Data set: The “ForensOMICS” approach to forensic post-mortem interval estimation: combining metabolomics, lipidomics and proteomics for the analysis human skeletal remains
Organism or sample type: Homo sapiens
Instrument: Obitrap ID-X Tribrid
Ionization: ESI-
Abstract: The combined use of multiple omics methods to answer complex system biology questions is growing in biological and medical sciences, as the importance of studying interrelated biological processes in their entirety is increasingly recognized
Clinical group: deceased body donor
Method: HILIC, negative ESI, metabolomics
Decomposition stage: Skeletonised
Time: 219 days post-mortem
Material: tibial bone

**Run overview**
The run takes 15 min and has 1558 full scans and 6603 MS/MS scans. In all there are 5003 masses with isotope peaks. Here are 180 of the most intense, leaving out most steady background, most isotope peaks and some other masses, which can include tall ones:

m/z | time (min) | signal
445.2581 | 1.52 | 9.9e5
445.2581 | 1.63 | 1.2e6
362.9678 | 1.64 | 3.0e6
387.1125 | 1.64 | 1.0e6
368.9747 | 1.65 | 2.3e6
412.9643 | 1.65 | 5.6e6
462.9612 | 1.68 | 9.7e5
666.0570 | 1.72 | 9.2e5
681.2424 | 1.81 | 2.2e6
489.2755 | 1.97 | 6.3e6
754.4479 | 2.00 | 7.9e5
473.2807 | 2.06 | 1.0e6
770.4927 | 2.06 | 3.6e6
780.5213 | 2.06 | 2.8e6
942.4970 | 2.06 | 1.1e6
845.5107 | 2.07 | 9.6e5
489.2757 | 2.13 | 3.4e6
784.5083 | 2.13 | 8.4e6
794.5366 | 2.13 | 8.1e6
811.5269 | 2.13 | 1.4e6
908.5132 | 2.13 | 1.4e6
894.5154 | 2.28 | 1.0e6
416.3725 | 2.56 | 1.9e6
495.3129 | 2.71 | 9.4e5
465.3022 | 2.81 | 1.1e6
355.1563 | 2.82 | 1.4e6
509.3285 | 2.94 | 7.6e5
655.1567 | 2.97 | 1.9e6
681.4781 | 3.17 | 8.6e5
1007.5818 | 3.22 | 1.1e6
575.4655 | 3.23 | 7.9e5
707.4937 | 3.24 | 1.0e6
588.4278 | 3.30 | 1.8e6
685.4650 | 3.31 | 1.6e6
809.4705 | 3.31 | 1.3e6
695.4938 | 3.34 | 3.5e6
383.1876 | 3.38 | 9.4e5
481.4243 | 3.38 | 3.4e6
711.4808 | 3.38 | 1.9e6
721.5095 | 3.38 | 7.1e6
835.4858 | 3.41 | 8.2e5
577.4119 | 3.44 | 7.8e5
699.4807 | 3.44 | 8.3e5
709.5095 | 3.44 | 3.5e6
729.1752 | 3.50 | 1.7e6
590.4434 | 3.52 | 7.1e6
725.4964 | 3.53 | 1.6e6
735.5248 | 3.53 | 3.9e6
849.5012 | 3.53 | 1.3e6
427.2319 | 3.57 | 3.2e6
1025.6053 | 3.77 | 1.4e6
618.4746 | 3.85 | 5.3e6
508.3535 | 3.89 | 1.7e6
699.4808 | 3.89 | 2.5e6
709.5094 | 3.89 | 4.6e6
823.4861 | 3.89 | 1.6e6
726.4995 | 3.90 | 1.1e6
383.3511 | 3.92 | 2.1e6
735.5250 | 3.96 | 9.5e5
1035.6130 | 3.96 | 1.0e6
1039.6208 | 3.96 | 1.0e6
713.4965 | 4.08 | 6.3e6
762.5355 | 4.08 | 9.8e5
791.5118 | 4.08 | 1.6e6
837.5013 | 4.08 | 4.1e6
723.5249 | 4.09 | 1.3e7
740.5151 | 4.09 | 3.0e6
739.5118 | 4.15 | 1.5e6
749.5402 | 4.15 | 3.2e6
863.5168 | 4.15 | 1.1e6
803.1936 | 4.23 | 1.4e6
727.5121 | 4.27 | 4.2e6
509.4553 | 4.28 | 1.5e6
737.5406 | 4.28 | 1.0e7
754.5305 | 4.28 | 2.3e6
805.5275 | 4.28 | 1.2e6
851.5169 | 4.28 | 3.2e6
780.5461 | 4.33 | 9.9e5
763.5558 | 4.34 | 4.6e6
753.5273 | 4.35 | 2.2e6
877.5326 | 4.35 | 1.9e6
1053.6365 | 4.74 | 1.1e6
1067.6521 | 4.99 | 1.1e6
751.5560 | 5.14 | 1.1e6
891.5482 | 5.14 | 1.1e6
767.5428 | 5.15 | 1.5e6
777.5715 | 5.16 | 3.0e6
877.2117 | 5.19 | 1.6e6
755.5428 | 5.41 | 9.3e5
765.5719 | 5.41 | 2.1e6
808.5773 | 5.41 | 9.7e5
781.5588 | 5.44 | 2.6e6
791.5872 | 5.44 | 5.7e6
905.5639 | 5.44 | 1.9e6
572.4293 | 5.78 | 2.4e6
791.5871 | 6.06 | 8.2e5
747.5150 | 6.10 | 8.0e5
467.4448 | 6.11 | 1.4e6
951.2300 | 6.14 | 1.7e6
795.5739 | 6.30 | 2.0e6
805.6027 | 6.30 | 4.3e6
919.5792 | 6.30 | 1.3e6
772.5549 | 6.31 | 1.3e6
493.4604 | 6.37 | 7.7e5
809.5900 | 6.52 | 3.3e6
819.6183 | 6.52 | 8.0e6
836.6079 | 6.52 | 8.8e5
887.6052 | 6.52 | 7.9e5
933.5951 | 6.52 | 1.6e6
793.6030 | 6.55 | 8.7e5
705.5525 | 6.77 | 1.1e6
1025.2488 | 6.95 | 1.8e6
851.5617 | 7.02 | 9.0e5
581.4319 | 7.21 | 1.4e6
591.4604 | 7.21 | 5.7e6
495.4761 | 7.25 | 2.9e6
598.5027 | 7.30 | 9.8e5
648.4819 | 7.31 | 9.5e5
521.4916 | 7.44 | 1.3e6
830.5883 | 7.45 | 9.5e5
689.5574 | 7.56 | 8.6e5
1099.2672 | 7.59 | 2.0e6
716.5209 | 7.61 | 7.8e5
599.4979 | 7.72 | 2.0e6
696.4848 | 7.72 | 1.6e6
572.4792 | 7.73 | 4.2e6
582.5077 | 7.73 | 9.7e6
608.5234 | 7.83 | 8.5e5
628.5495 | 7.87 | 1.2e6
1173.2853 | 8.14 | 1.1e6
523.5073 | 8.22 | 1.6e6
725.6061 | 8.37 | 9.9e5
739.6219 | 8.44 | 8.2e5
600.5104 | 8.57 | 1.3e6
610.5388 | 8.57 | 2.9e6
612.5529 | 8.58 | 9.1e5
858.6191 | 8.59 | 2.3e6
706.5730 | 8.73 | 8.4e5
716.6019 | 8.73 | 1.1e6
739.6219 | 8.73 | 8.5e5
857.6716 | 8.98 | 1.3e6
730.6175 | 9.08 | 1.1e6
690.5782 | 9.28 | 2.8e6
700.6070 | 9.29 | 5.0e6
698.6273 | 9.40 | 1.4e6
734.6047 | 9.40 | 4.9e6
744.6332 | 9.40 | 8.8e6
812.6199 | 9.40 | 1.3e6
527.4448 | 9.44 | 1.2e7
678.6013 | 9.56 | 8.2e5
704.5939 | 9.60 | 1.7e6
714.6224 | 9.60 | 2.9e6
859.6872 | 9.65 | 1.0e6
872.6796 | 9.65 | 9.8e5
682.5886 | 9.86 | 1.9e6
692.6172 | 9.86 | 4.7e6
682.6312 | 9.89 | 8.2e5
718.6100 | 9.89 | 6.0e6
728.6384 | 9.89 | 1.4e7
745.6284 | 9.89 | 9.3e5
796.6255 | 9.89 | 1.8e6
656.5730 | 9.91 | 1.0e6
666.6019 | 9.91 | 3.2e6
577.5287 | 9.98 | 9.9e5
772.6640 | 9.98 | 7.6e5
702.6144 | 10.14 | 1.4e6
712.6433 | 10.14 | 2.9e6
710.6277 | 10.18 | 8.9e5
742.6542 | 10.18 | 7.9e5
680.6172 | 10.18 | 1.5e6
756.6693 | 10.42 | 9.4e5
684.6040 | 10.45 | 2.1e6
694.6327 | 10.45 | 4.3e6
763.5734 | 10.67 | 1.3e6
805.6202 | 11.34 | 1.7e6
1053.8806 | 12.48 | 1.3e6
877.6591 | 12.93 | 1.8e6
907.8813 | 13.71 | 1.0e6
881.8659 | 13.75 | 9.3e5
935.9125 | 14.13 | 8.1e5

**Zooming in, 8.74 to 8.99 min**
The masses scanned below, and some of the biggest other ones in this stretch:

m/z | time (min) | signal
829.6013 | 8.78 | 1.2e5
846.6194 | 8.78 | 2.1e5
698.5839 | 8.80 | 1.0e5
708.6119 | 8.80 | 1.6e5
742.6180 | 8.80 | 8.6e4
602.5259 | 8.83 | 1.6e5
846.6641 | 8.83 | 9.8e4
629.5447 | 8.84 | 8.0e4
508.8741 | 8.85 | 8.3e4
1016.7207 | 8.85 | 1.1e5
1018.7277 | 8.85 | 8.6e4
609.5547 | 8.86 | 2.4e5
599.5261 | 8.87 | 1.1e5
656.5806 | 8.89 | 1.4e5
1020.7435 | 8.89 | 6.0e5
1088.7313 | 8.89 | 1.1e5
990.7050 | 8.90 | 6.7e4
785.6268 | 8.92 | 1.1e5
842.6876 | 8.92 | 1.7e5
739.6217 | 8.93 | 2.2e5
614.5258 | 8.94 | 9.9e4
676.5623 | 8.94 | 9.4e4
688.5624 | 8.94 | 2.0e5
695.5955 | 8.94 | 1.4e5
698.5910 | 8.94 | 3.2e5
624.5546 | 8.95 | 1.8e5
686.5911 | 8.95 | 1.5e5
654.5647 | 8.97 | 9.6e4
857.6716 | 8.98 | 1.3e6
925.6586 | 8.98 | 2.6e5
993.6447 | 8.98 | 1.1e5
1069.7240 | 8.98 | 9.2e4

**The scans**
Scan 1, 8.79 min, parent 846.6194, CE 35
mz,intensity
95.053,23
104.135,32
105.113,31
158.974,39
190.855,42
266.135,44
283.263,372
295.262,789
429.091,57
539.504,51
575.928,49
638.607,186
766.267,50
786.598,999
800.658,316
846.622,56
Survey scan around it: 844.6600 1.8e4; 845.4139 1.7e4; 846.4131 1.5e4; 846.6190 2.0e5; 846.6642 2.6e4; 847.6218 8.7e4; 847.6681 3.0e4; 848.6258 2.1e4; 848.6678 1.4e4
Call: Lipid: PC 18:0_19:1 (C45H88NO8P, [M+HCOO]-).
Peak assignments: 283.263: C18H35O2-; 295.262: C19H35O2-; 539.504: C34H67O4-; 638.607: C40H80NO4-; 786.598: C44H85NO8P- loss of C2H4O2; 846.622: C46H89NO10P- (precursor)

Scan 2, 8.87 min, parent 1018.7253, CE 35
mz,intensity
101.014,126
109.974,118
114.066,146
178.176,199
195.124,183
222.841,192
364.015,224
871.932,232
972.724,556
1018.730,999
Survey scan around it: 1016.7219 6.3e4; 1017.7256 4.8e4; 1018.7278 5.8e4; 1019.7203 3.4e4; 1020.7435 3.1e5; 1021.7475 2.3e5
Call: Ion formula probably C55H102NO15-. What was isolated is the M+2 isotope of that ion.

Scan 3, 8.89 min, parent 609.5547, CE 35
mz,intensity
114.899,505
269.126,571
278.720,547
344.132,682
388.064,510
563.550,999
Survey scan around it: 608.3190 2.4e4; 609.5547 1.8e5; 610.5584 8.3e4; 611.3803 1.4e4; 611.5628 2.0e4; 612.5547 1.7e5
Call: Ion formula probably C37H73N2O4-. Much of the strong signal is not assigned to this ion.

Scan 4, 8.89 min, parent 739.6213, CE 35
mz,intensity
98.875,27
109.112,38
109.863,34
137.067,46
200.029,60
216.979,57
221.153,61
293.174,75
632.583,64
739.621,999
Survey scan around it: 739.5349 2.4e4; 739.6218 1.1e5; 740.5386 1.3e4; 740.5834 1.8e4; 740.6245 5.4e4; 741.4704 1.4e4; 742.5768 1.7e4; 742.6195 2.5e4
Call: Ion formula probably C48H83O5-. Another ion of the same compound would help confirm this.

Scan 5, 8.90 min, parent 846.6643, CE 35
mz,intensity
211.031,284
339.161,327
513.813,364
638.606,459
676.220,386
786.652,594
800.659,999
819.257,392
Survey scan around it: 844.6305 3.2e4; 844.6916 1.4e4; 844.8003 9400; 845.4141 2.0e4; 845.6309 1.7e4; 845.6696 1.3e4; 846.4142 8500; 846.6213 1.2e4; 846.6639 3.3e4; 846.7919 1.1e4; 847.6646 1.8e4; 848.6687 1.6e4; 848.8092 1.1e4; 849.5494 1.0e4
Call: Ion formula probably C47H92NO11-. This scan alone may not settle the call. Confidence 0.73.
Peak assignments: 638.606: C40H80NO4-; 800.659: C46H90NO9- loss of CH2O2

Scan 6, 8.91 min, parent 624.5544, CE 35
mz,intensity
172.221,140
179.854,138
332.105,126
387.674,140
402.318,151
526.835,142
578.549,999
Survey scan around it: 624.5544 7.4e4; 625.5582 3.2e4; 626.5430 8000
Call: Ion formula probably C38H74NO5-. Confidence 0.74.
Peak assignments: 402.318: C22H44NO5-; 578.549: C37H72NO3- loss of CH2O2

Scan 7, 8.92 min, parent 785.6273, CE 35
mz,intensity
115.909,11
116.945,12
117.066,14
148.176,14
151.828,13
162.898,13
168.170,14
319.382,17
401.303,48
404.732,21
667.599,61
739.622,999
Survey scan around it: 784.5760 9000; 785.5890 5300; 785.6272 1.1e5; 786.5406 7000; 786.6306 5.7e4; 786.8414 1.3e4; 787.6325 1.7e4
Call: Composition C49H85O7-; not identified further. Confidence 0.99.
Peak assignments: 401.303: C26H41O3-; 667.599: C45H79O3-; 739.622: C48H83O5- loss of CH2O2

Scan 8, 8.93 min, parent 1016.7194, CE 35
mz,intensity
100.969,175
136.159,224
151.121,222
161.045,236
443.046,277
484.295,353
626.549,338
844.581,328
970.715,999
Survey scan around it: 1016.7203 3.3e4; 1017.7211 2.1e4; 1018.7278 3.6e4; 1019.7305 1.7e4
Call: Ion formula probably C55H102NO15-. Confidence 0.57.
Peak assignments: 161.045: C6H9O5-; 626.549: C41H72NO3-; 844.581: C45H82NO13-; 970.715: C54H100NO13- loss of CH2O2

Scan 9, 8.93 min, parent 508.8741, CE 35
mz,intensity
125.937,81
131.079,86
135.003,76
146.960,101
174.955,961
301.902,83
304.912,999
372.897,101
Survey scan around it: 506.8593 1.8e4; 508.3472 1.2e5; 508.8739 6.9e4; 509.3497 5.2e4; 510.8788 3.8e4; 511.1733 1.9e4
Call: Reads as inorganic or metal-containing ion. Confidence 0.80. The spectrum may be mixed.

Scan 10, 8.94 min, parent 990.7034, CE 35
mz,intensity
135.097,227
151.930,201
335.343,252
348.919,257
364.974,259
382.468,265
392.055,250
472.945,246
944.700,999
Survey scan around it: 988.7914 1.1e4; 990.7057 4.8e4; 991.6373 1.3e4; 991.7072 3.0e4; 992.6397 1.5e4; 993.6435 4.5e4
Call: Ion formula probably C53H100NO15-. This scan alone may not settle the call. Much of the strong signal is not assigned to this ion.

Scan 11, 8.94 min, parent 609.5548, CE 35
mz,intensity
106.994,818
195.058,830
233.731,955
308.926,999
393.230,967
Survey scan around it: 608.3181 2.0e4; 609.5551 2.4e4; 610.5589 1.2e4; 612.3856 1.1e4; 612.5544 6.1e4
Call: Ion formula probably C37H73N2O4-. This scan alone may not settle the call. Much of the strong signal is not assigned to this ion.

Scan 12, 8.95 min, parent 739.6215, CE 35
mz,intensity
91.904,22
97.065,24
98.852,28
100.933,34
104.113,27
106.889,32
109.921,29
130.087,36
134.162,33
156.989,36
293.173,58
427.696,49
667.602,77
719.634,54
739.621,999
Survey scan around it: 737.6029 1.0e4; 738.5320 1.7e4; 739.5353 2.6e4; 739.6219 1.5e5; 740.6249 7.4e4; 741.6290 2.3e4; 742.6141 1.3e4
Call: Appears at about the same time as scan 7, which has this ion among its fragments, so it may be a piece broken off in the ion source. From this scan alone: Ion formula probably C48H83O5-. Another ion of the same compound would help confirm this.

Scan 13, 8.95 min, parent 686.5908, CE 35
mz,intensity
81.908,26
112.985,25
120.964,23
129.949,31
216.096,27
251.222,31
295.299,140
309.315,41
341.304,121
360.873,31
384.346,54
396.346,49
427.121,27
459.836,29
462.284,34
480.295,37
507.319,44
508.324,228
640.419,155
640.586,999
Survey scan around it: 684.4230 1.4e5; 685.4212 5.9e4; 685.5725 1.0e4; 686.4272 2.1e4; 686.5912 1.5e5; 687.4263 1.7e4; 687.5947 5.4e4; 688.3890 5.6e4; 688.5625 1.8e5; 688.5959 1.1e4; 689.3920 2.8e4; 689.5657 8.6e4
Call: Composition C40H80NO7-; not identified further. Confidence 0.99. Class: Sphingolipids.
Peak assignments: 295.299: C20H39O-; 309.315: C21H41O-; 341.304: C21H41O3-; 384.346: C23H46NO3-; 396.346: C24H46NO3-; 640.586: C39H78NO5- loss of CH2O2

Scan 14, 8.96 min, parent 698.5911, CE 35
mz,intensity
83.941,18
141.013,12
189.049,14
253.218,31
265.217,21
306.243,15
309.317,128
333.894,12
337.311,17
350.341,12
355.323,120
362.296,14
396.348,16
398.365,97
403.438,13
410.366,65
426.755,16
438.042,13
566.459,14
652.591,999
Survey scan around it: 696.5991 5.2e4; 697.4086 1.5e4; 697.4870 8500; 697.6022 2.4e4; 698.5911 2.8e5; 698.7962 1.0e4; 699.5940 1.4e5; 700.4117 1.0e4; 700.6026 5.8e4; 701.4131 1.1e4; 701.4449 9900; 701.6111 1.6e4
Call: Likely formula C40H79NO5 ([M+HCOO]-, ion C41H80NO7-). Confidence 0.98. Class: Sphingolipids.
Peak assignments: 309.317: C21H41O-; 398.365: C24H48NO3-; 410.366: C25H48NO3-; 652.591: C40H78NO5- loss of CH2O2

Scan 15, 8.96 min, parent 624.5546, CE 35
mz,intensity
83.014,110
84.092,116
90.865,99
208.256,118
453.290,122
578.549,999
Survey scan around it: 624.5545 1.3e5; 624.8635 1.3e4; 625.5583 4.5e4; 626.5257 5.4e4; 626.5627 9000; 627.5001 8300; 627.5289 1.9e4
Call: Ion formula probably C38H74NO5-. Confidence 0.75.
Peak assignments: 83.014: C4H3O2-; 578.549: C37H72NO3- loss of CH2O2

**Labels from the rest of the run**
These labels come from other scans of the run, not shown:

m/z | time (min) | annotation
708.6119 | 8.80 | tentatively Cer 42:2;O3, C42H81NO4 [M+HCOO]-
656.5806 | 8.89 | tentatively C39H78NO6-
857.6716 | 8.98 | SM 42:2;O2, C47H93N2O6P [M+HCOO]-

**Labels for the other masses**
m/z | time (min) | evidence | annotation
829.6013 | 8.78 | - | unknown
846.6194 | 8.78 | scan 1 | PC 18:0_19:1, C45H88NO8P [M+HCOO]-
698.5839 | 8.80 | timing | probably [M+Cl]- of the molecule that gives 708.6119 (tentatively Cer 42:2;O3)
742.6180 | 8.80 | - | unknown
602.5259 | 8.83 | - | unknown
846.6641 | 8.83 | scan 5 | tentatively C47H92NO11-
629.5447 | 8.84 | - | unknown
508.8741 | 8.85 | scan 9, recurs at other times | probably an inorganic or metal-containing ion (perhaps background, or a peak's tail)
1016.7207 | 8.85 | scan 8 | tentatively C55H102NO15-
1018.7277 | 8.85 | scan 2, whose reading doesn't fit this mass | unknown
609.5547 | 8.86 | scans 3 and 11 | tentatively C37H73N2O4- (the spectrum may be mixed)
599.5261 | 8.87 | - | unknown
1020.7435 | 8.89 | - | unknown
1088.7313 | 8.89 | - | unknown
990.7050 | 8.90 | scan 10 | tentatively C53H100NO15- (the spectrum may be mixed)
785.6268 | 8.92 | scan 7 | C49H85O7-
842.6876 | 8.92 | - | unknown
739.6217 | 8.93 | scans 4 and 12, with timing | C48H83O5-, probably an in-source fragment of the molecule that gives 785.6268 (C49H85O7-)
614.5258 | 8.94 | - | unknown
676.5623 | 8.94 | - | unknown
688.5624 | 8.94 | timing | probably [M+Cl]- of the molecule that gives 698.5910 (C40H79NO5)
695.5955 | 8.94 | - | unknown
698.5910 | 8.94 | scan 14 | probably C40H79NO5 [M+HCOO]-
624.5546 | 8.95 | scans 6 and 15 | tentatively C38H74NO5-
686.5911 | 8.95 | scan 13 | C40H80NO7-
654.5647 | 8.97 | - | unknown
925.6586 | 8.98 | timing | probably [M+HCOO+HCOONa]- of the molecule that gives 857.6716 (SM 42:2;O2)
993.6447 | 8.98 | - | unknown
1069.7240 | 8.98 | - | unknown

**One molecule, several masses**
- At 8.80 min, 2 masses probably come from one molecule, tentatively Cer 42:2;O3 (C42H81NO4): 708.6119 [M+HCOO]- and 698.5839 [M+Cl]-.
- At 8.94 min, 2 masses probably come from one molecule, C40H79NO5: 698.5910 [M+HCOO]- and 688.5624 [M+Cl]-.
- At 8.98 min, 2 masses probably come from one molecule, SM 42:2;O2 (C47H93N2O6P): 857.6716 [M+HCOO]- and 925.6586 [M+HCOO+HCOONa]-.